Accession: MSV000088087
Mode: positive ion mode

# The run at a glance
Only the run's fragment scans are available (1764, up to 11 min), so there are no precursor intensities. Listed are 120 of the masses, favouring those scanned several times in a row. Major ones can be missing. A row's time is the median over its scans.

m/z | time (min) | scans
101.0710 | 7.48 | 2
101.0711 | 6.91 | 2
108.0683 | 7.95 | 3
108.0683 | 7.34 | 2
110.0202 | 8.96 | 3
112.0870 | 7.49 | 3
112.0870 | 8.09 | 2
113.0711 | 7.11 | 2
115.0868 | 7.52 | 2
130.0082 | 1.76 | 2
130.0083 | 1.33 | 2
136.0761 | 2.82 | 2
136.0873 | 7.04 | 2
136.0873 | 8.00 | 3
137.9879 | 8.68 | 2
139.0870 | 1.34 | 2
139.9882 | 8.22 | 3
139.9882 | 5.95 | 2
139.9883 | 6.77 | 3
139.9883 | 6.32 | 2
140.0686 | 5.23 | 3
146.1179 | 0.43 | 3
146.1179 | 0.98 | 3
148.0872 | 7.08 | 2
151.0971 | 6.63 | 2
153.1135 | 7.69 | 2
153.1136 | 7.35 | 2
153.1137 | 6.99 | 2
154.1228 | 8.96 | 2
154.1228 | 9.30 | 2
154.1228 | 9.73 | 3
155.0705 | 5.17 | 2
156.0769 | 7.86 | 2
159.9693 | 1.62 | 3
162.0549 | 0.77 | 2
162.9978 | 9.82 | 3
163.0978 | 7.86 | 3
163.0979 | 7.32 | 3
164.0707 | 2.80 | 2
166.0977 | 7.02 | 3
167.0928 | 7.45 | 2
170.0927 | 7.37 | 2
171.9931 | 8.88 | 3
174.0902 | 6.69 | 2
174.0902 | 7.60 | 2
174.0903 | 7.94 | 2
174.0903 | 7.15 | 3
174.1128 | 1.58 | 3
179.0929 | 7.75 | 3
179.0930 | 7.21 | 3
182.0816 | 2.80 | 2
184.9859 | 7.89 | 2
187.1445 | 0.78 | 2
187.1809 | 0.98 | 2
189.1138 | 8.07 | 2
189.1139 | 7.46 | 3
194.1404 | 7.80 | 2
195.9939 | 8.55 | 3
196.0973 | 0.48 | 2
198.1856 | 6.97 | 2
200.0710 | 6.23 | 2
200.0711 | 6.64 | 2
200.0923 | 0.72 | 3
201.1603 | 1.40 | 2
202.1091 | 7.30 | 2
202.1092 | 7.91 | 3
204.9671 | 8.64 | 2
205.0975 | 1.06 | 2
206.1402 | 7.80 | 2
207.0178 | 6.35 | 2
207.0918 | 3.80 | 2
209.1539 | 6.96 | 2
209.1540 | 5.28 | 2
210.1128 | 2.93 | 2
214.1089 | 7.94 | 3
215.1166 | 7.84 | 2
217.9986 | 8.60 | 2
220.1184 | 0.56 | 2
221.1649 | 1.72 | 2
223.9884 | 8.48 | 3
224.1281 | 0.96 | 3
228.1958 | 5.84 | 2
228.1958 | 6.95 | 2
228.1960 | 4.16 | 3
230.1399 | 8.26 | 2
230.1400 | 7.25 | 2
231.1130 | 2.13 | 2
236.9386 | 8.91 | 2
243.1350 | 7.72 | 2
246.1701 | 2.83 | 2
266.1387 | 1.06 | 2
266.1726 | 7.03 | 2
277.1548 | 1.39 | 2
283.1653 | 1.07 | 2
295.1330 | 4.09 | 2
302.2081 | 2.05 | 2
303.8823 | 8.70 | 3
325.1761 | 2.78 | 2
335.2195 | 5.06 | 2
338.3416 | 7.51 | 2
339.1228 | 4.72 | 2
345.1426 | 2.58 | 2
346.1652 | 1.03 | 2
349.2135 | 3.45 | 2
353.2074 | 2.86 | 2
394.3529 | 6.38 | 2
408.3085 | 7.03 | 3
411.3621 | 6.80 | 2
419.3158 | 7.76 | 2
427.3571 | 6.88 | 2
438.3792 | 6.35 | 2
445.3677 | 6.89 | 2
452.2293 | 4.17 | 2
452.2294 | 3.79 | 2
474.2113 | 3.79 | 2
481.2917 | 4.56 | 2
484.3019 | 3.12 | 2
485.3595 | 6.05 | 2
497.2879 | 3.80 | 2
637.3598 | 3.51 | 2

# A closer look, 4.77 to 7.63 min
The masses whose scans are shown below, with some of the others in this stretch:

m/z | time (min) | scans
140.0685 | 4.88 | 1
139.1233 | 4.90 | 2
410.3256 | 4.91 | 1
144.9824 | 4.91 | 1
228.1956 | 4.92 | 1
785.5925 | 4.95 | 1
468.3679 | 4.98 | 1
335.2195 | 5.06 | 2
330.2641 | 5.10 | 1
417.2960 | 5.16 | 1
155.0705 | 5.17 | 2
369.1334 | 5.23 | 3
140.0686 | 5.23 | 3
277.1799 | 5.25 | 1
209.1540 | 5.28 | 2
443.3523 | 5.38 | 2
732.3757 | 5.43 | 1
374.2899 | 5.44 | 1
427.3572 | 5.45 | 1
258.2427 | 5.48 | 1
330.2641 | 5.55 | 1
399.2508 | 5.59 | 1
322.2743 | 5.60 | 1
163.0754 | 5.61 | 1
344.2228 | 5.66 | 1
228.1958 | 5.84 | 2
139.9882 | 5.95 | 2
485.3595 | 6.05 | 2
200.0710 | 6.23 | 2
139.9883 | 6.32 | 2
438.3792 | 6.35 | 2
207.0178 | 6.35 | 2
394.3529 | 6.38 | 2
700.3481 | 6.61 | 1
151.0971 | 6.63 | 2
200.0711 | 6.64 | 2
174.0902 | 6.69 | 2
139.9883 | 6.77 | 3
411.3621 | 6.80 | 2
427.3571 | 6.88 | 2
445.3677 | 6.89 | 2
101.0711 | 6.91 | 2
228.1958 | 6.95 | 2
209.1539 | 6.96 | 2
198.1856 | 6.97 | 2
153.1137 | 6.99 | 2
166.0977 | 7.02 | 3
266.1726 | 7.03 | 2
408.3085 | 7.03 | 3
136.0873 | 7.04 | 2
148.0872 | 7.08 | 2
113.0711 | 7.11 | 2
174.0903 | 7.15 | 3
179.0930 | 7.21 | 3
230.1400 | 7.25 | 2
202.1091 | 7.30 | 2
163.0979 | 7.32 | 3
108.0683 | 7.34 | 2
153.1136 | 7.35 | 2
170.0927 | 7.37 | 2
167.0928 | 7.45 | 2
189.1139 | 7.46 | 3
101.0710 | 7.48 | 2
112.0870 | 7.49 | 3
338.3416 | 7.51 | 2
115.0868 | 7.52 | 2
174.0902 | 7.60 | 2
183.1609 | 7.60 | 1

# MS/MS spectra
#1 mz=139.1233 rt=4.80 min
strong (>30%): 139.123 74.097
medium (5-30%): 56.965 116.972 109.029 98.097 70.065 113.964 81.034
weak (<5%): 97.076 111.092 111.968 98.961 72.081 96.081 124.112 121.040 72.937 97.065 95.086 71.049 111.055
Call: Ion formula probably C8H15N2+. A better scan would help confirm this. Estimated probability 0.72.
Fragment ions:
- 70.065: C4H8N+ (C4H7N lost)
- 72.081: C4H10N+ (C4H5N lost)
- 74.097: C4H12N+ (C4H3N lost)
- 95.086: C7H11+ (CH4N2 lost)
- 96.081: C6H10N+ (C2H5N lost)
- 97.076: C5H9N2+ (C3H6 lost)
- 98.097: C6H12N+ (C2H3N lost)
- 111.092: C6H11N2+ (C2H4 lost)
- 139.123: C8H15N2+ precursor

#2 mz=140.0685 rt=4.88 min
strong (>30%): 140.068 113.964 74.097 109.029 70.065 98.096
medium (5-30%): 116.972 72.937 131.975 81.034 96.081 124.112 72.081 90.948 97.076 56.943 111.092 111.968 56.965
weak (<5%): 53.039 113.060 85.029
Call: Small ions: 72.081 C4H10N+, 70.065 C4H8N+. Often a marker: 70.065 (proline immonium); isomers are possible.

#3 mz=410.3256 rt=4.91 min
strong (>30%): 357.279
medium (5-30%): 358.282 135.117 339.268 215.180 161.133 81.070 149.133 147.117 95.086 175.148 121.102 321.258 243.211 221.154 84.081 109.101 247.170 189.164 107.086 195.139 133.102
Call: Composition C24H44NO4+; not identified further. Estimated probability 1.00.
Fragment ions:
- 81.070: C6H9+
- 95.086: C7H11+
- 107.086: C8H11+
- 109.101: C8H13+
- 121.102: C9H13+
- 133.102: C10H13+
- 135.117: C10H15+
- 147.117: C11H15+
- 149.133: C11H17+
- 161.133: C12H17+
- 175.148: C13H19+
- 189.164: C14H21+
- 195.139: C12H19O2+
- 215.180: C16H23+
- 221.154: C14H21O2+ (C10H23NO2 lost)
- 321.258: C24H33+
- 339.268: C24H35O+
- 357.279: C24H37O2+ (2 H2O + NH3 lost)

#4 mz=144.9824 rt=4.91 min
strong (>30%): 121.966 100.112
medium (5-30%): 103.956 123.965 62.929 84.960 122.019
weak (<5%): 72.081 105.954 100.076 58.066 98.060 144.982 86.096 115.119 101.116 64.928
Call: Likely inorganic or metal-containing ion. A better scan would help confirm this. Estimated probability 0.78.

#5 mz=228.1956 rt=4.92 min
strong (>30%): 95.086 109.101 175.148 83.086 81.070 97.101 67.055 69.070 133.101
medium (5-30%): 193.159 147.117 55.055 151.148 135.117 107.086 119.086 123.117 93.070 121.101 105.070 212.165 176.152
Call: Composition C13H26NO2+; not identified further. Estimated probability 1.00. Class: Fatty Acyls.
Fragment ions:
- 55.055: C4H7+ (C9H19NO2 lost)
- 67.055: C5H7+ (C8H19NO2 lost)
- 69.070: C5H9+ (C8H17NO2 lost)
- 81.070: C6H9+ (C7H17NO2 lost)
- 83.086: C6H11+ (C7H15NO2 lost)
- 93.070: C7H9+
- 95.086: C7H11+ (C6H15NO2 lost)
- 97.101: C7H13+ (C6H13NO2 lost)
- 105.070: C8H9+
- 107.086: C8H11+
- 109.101: C8H13+ (C5H13NO2 lost)
- 119.086: C9H11+
- 121.101: C9H13+
- 123.117: C9H15+ (C4H11NO2 lost)
- 133.101: C10H13+
- 135.117: C10H15+
- 147.117: C11H15+
- 151.148: C11H19+ (C2H7NO2 lost)
- 175.148: C13H19+ (2 H2O + NH3 lost)
- 193.159: C13H21O+ (H2O + NH3 lost)
- 212.165: C12H22NO2+ (CH4 lost)

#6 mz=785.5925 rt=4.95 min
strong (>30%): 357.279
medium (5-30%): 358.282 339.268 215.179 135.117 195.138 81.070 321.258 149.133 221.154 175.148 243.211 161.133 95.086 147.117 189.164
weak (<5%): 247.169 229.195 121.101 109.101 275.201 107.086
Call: Composition C48H81O8+; not identified further. Estimated probability 1.00. Class: Steroids and steroid derivatives.
Fragment ions:
- 81.070: C6H9+
- 95.086: C7H11+
- 109.101: C8H13+
- 121.101: C9H13+
- 135.117: C10H15+
- 147.117: C11H15+
- 149.133: C11H17+
- 161.133: C12H17+
- 175.148: C13H19+
- 189.164: C14H21+
- 195.138: C12H19O2+
- 215.179: C16H23+
- 221.154: C14H21O2+
- 229.195: C17H25+
- 243.211: C18H27+
- 247.169: C16H23O2+
- 321.258: C24H33+
- 339.268: C24H35O+
- 357.279: C24H37O2+

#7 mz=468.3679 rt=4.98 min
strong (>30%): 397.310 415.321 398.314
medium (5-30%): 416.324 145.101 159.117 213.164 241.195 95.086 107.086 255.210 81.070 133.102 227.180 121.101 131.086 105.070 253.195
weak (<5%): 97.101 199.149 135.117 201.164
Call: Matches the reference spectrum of trihydroxycholestanoic acid. Formula C27H46O5, ion [M+NH4]+, structure C1CC2(C)C(CC1O)CC(O)C1C2CC(O)C2(C)C(C(C)CCCC(C)C(=O)O)CCC12. Compound class: Lipids and lipid-like molecules / Steroids and steroid derivatives.
Fragment ions:
- 81.070: C6H9+
- 95.086: C7H11+
- 97.101: C7H13+
- 105.070: C8H9+
- 107.086: C8H11+
- 121.101: C9H13+
- 131.086: C10H11+
- 133.102: C10H13+
- 135.117: C10H15+
- 145.101: C11H13+
- 159.117: C12H15+
- 199.149: C15H19+
- 201.164: C15H21+
- 213.164: C16H21+
- 227.180: C17H23+
- 241.195: C18H25+
- 253.195: C19H25+
- 255.210: C19H27+
- 397.310: C27H41O2+
- 415.321: C27H43O3+ (2 H2O + NH3 lost)

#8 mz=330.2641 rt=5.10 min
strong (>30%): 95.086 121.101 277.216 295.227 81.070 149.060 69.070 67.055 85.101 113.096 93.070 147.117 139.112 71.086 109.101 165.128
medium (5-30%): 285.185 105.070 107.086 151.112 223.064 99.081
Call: Composition C18H36NO4+; not identified further. Estimated probability 1.00.
Fragment ions:
- 67.055: C5H7+
- 69.070: C5H9+
- 71.086: C5H11+
- 81.070: C6H9+
- 85.101: C6H13+
- 93.070: C7H9+
- 95.086: C7H11+
- 99.081: C6H11O+
- 105.070: C8H9+
- 107.086: C8H11+
- 109.101: C8H13+
- 113.096: C7H13O+
- 121.101: C9H13+
- 139.112: C9H15O+ (C9H21NO3 lost)
- 147.117: C11H15+
- 149.060: C9H9O2+
- 151.112: C10H15O+
- 165.128: C11H17O+
- 277.216: C18H29O2+ (2 H2O + NH3 lost)
- 295.227: C18H31O3+ (H2O + NH3 lost)

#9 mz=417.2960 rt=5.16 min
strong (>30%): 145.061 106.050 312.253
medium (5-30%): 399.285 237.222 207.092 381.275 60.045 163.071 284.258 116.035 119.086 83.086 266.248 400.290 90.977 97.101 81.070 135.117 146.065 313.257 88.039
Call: Likely formula C21H40N2O6 ([M+H]+, ion C21H41N2O6+). Estimated probability 0.97. Class: Carboxylic acids and derivatives.
Fragment ions:
- 60.045: C2H6NO+
- 81.070: C6H9+
- 83.086: C6H11+
- 88.039: C3H6NO2+
- 97.101: C7H13+
- 106.050: C3H8NO3+
- 116.035: C4H6NO3+
- 119.086: C9H11+
- 135.117: C10H15+
- 145.061: C5H9N2O3+
- 163.071: C5H11N2O4+
- 237.222: C16H29O+ (C5H12N2O5 lost)
- 266.248: C17H32NO+ (C4H9NO5 lost)
- 284.258: C17H34NO2+ (C4H7NO4 lost)
- 312.253: C18H34NO3+ (C3H7NO3 lost)
- 381.275: C21H37N2O4+ (2 H2O lost)
- 399.285: C21H39N2O5+ (H2O lost)
Possible structures for C21H40N2O6 [M+H]+ (probability):
- CCCCCCCCCCCCCC(O)CC(=O)NCC(=O)NC(CO)C(=O)O (in silico) (15%)
- CC(C)CCCCCCCCCCC(O)CC(=O)NCC(=O)NC(CO)C(=O)O (in silico) (6%)
- other (79%)

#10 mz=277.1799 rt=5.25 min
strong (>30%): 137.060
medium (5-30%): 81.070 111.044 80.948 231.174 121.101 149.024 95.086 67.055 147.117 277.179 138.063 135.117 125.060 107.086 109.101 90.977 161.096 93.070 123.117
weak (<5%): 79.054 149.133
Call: Composition C17H25O3+; not identified further. Estimated probability 1.00.
Fragment ions:
- 67.055: C5H7+
- 79.054: C6H7+ (C11H18O3 lost)
- 81.070: C6H9+ (C11H16O3 lost)
- 93.070: C7H9+ (C10H16O3 lost)
- 95.086: C7H11+ (C10H14O3 lost)
- 107.086: C8H11+ (C9H14O3 lost)
- 109.101: C8H13+ (C9H12O3 lost)
- 111.044: C6H7O2+ (C11H18O lost)
- 121.101: C9H13+ (C8H12O3 lost)
- 123.117: C9H15+ (C8H10O3 lost)
- 125.060: C7H9O2+ (C10H16O lost)
- 135.117: C10H15+ (C7H10O3 lost)
- 137.060: C8H9O2+ (C9H16O lost)
- 147.117: C11H15+ (C6H10O3 lost)
- 149.024: C8H5O3+ (C9H20 lost)
- 149.133: C11H17+ (C6H8O3 lost)
- 161.096: C11H13O+ (C6H12O2 lost)
- 231.174: C16H23O+ (CH2O2 lost)
- 277.179: C17H25O3+ precursor
Possible structures for C17H24O3 [M+H]+ (probability):
- shogaol, CCCCCC=CC(=O)CCc1ccc(O)c(OC)c1 (17%)
- other (83%)

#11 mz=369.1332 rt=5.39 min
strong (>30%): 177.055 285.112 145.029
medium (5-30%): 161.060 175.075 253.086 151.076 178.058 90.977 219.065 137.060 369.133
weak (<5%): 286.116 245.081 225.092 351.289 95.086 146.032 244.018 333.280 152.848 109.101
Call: [M+H]+ of C21H20O6. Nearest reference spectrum curcumin, COc1cc(C=CC(=O)CC(=O)C=Cc2ccc(O)c(OC)c2)ccc1O; the fit is partial, so an isomer is as likely. Ambiguous: COc1cc(C=CC(=O)C=C(O)C=Cc2ccc(O)c(OC)c2)ccc1O fits too.
Fragment ions:
- 95.086: C7H11+
- 137.060: C8H9O2+
- 145.029: C9H5O2+
- 151.076: C9H11O2+
- 161.060: C10H9O2+
- 175.075: C11H11O2+ (C10H10O4 lost)
- 177.055: C10H9O3+ (C11H12O3 lost)
- 219.065: C12H11O4+ (C9H10O2 lost)
- 225.092: C15H13O2+ (C6H8O4 lost)
- 245.081: C14H13O4+ (C7H8O2 lost)
- 253.086: C16H13O3+ (C5H8O3 lost)
- 285.112: C17H17O4+ (C4H4O2 lost)
- 369.133: C21H21O6+ precursor

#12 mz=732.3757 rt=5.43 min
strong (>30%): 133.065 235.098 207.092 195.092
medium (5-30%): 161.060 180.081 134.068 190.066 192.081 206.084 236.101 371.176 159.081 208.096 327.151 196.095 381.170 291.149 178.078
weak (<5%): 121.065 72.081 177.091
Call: Ion formula probably C43H50N5O6+. Estimated probability 0.53.
Fragment ions:
- 133.065: C9H9O+
- 159.081: C11H11O+
- 161.060: C10H9O2+
- 180.081: C13H10N+
- 190.066: C14H8N+
- 192.081: C14H10N+
- 195.092: C13H11N2+
- 207.092: C14H11N2+
- 291.149: C19H19N2O+
- 327.151: C22H19N2O+
- 371.176: C24H23N2O2+

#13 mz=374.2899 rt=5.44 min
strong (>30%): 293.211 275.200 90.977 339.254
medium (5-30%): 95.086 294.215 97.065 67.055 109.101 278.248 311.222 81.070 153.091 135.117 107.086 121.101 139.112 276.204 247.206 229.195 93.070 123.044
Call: Likely formula C20H36O5 ([M+NH4]+, ion C20H40NO5+). Estimated probability 0.85. Class: Fatty Acyls.
Fragment ions:
- 67.055: C5H7+
- 81.070: C6H9+
- 93.070: C7H9+
- 95.086: C7H11+
- 97.065: C6H9O+
- 107.086: C8H11+
- 109.101: C8H13+
- 121.101: C9H13+
- 123.044: C7H7O2+
- 135.117: C10H15+
- 139.112: C9H15O+
- 153.091: C9H13O2+
- 229.195: C17H25+
- 247.206: C17H27O+
- 275.200: C18H27O2+
- 278.248: C18H32NO+
- 293.211: C18H29O3+
- 311.222: C18H31O4+
- 339.254: C20H35O4+ (H2O + NH3 lost)

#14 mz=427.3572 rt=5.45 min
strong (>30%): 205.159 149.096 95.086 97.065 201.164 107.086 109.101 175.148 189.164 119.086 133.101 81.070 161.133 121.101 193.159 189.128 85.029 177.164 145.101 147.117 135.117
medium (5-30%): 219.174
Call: Composition C29H47O2+; not identified further. Estimated probability 1.00. Class: Prenol lipids.
Fragment ions:
- 81.070: C6H9+
- 85.029: C4H5O2+
- 95.086: C7H11+
- 97.065: C6H9O+
- 107.086: C8H11+
- 109.101: C8H13+
- 119.086: C9H11+
- 121.101: C9H13+
- 133.101: C10H13+
- 135.117: C10H15+
- 145.101: C11H13+
- 147.117: C11H15+
- 149.096: C10H13O+
- 161.133: C12H17+
- 175.148: C13H19+
- 177.164: C13H21+
- 189.128: C13H17O+
- 189.164: C14H21+
- 193.159: C13H21O+
- 201.164: C15H21+
- 205.159: C14H21O+
- 219.174: C15H23O+

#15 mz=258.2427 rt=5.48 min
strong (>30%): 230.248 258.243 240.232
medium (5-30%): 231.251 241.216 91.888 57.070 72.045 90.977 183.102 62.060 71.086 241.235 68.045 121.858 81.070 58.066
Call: Likely formula C15H31NO2 ([M+H]+, ion C15H32NO2+). Estimated probability 0.90.
Fragment ions:
- 57.070: C4H9+
- 58.066: C3H8N+
- 62.060: C2H8NO+ (C13H24O lost)
- 71.086: C5H11+ (C10H21NO2 lost)
- 72.045: C3H6NO+ (C12H26O lost)
- 81.070: C6H9+
- 230.248: C14H32NO+ (CO lost)
- 240.232: C15H30NO+ (H2O lost)
- 241.216: C15H29O2+ (NH3 lost)
- 258.243: C15H32NO2+ precursor
Possible structures for C15H31NO2 [M+H]+ (probability):
- CCCCCCCCCCCCN(C=O)CCO (in silico) (20%)
- other (80%)

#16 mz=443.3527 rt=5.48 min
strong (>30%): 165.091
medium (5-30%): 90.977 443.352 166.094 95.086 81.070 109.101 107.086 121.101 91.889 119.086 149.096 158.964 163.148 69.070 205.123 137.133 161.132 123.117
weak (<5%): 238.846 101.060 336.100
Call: Composition C29H47O3+; not identified further. Estimated probability 1.00. Class: Prenol lipids.
Fragment ions:
- 69.070: C5H9+
- 81.070: C6H9+
- 95.086: C7H11+
- 101.060: C5H9O2+
- 107.086: C8H11+
- 109.101: C8H13+
- 119.086: C9H11+
- 121.101: C9H13+
- 123.117: C9H15+
- 137.133: C10H17+
- 149.096: C10H13O+
- 161.132: C12H17+
- 163.148: C12H19+
- 165.091: C10H13O2+
- 205.123: C13H17O2+
- 443.352: C29H47O3+ precursor
Possible structures (probability):
- 13'-carboxy-alpha-tocopherol, Cc1c(C)c2c(c(C)c1O)CCC(C)(CCCC(C)CCCC(C)CCCC(C)C(=O)O)O2 as [M+H-H2O]+ (9%)
- CC(C)=CCCC(C)=CCCC(C)=CCCC(C)(O)CCc1c(C)c(C)c(O)c(O)c1C as [M+H]+ (6%)
- CC(C)=CCCC(C)=CCCC(C)=CCCC(C)(O)CCc1c(C)c(O)c(C)c(C)c1O as [M+H]+ (6%)
- CC(C)=CCCC(C)=CCCC(C)=CCCC(C)(O)CCc1c(C)c(C)c(C)c(O)c1O as [M+H]+ (5%)
- other (74%)

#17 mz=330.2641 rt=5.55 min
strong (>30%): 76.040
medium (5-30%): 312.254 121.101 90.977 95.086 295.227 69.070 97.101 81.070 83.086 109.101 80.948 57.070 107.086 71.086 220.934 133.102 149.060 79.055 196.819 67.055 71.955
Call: Composition C18H36NO4+; not identified further. Estimated probability 1.00.
Fragment ions:
- 57.070: C4H9+
- 67.055: C5H7+
- 69.070: C5H9+
- 71.086: C5H11+
- 76.040: C2H6NO2+
- 79.055: C6H7+
- 81.070: C6H9+
- 83.086: C6H11+
- 95.086: C7H11+
- 97.101: C7H13+
- 107.086: C8H11+
- 109.101: C8H13+
- 121.101: C9H13+
- 133.102: C10H13+
- 149.060: C9H9O2+
- 295.227: C18H31O3+ (H2O + NH3 lost)
- 312.254: C18H34NO3+ (H2O lost)

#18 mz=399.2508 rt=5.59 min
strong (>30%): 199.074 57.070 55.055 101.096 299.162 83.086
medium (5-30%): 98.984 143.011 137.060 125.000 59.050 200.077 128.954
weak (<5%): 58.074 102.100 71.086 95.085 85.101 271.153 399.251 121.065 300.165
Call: Tri(butoxyethyl)phosphate, CCCCOCCOP(=O)(OCCOCCCC)OCCOCCCC; C18H39O7P, [M+H]+. No standard was run. Estimated probability 0.95. Class: Organic phosphoric acids and derivatives.
Fragment ions:
- 55.055: C4H7+
- 57.070: C4H9+
- 59.050: C3H7O+
- 71.086: C5H11+
- 83.086: C6H11+
- 95.085: C7H11+
- 98.984: H4O4P+
- 101.096: C6H13O+
- 125.000: C2H6O4P+
- 137.060: C8H9O2+
- 143.011: C2H8O5P+
- 199.074: C6H16O5P+
- 299.162: C12H28O6P+ (C6H12O lost)
- 399.251: C18H40O7P+ precursor
Possible structures for C18H39O7P [M+H]+ (probability):
- Tri(butoxyethyl)phosphate, CCCCOCCOP(=O)(OCCOCCCC)OCCOCCCC (95%)
- other (5%)

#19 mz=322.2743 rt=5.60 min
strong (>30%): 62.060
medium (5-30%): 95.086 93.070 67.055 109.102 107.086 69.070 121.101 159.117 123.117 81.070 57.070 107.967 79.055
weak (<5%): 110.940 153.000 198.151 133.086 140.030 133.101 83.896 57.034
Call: NAE 18:3, C20H35NO2, [M+H]+; N-acylethanolamine by its class-specific fragments. The chain is known only by its carbons and double bonds.
Fragment ions:
- 57.070: C4H9+
- 62.060: C2H8NO+
- 67.055: C5H7+
- 69.070: C5H9+
- 79.055: C6H7+
- 81.070: C6H9+
- 93.070: C7H9+
- 95.086: C7H11+
- 107.086: C8H11+
- 109.102: C8H13+
- 121.101: C9H13+
- 123.117: C9H15+ (C11H21NO2 lost)
- 133.101: C10H13+ (C10H23NO2 lost)
- 159.117: C12H15+

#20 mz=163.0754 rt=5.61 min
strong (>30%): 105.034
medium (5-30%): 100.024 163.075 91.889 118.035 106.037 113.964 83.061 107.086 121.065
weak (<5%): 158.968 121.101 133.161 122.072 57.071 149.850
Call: Composition C10H11O2+; not identified further. May be an in-source fragment. Estimated probability 1.00.
Fragment ions:
- 105.034: C7H5O+ (C3H6O lost)
- 107.086: C8H11+ (C2O2 lost)
- 121.065: C8H9O+ (C2H2O lost)
- 163.075: C10H11O2+ precursor

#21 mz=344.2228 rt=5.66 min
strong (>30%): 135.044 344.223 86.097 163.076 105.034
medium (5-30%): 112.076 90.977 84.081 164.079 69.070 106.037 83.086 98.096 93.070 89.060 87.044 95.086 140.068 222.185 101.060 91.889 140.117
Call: Likely formula C21H29NO3 ([M+H]+, ion C21H30NO3+). Estimated probability 0.97. Class: Benzodioxoles.
Fragment ions:
- 69.070: C5H9+
- 83.086: C6H11+
- 84.081: C5H10N+
- 86.097: C5H12N+
- 87.044: C4H7O2+
- 93.070: C7H9+
- 95.086: C7H11+
- 98.096: C6H12N+
- 101.060: C5H9O2+
- 105.034: C7H5O+
- 112.076: C6H10NO+
- 135.044: C8H7O2+
- 163.076: C10H11O2+ (C11H19NO lost)
- 222.185: C14H24NO+ (C7H6O2 lost)
- 344.223: C21H30NO3+ precursor

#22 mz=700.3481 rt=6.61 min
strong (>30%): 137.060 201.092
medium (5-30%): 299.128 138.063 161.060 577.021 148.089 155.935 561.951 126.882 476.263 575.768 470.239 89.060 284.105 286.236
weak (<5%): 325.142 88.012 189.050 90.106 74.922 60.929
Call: Small ions: 137.060 C8H9O2+, 89.060 C4H9O2+.

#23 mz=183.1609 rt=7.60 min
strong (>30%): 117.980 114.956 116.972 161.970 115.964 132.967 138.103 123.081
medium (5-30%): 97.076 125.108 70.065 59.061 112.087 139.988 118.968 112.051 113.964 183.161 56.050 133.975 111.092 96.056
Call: Ion formula probably C9H19N4+. This ion alone may not settle the call. Some main peaks are unassigned, so the spectrum may be mixed.

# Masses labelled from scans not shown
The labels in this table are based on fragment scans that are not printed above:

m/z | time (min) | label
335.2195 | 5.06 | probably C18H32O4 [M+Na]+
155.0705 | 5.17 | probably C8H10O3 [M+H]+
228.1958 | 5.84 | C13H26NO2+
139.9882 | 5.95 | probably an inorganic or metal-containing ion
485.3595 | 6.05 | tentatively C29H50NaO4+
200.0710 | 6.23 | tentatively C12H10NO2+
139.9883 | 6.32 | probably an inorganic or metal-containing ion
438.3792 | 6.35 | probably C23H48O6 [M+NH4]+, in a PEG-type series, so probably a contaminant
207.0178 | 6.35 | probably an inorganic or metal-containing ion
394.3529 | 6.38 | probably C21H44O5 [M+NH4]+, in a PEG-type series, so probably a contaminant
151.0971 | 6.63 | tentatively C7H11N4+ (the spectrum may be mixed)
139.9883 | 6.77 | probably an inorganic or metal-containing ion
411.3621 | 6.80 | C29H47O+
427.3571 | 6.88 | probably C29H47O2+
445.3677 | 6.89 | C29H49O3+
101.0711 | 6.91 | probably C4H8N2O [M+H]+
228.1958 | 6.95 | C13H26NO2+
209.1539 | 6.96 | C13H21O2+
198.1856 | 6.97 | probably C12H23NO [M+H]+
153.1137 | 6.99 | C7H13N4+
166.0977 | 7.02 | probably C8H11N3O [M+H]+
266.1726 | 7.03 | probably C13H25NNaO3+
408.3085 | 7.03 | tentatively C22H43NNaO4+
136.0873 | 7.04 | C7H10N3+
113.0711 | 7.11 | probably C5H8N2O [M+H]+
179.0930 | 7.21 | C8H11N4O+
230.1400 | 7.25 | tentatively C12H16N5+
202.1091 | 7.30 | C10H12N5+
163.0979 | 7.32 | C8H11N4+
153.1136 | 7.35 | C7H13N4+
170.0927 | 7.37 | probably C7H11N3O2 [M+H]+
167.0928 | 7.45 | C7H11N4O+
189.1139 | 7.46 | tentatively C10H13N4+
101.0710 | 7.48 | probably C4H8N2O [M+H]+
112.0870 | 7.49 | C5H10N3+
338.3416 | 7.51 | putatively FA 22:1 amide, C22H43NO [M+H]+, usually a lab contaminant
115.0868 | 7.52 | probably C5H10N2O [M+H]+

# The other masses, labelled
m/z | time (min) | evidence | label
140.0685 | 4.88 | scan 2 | not assigned
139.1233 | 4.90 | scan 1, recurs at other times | tentatively C8H15N2+ (perhaps background, or a peak's tail)
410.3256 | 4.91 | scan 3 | C24H44NO4+
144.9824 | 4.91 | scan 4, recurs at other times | probably an inorganic or metal-containing ion (perhaps background, or a peak's tail)
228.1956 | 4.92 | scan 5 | C13H26NO2+
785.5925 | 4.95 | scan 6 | C48H81O8+
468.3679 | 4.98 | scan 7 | putatively trihydroxycholestanoic acid, C27H46O5 [M+NH4]+
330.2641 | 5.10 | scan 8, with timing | probably [M+NH4]+ of the molecule that gives 335.2195 (C18H32O4)
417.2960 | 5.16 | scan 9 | probably C21H40N2O6 [M+H]+
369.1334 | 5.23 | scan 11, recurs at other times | tentatively curcumin or an isomer, C21H20O6 [M+H]+ (perhaps background, or a peak's tail)
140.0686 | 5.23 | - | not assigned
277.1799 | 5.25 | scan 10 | C17H25O3+
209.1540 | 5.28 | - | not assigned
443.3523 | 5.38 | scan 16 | C29H47O3+
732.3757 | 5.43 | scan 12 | tentatively C43H50N5O6+
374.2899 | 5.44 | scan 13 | probably C20H36O5 [M+NH4]+
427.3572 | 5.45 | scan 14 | C29H47O2+
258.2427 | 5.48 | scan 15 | probably C15H31NO2 [M+H]+
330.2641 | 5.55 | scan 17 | C18H36NO4+
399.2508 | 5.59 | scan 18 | Tri(butoxyethyl)phosphate, C18H39O7P [M+H]+, usually a lab contaminant
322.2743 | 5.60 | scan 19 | NAE 18:3, C20H35NO2 [M+H]+
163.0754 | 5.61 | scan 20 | C10H11O2+
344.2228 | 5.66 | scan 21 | probably C21H29NO3 [M+H]+
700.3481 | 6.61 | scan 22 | not assigned
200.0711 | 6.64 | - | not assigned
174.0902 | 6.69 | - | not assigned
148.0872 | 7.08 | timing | probably [M+H-H2O]+ of the molecule that gives 166.0977 (C8H11N3O)
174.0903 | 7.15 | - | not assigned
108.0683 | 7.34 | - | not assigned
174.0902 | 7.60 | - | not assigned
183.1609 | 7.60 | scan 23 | tentatively C9H19N4+ (the spectrum may be mixed)

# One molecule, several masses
- At 5.06 min, 2 masses probably come from one molecule, C18H32O4: 335.2195 [M+Na]+ and 330.2641 [M+NH4]+.
- At 7.02 min, 2 masses probably come from one molecule, C8H11N3O: 166.0977 [M+H]+ and 148.0872 [M+H-H2O]+.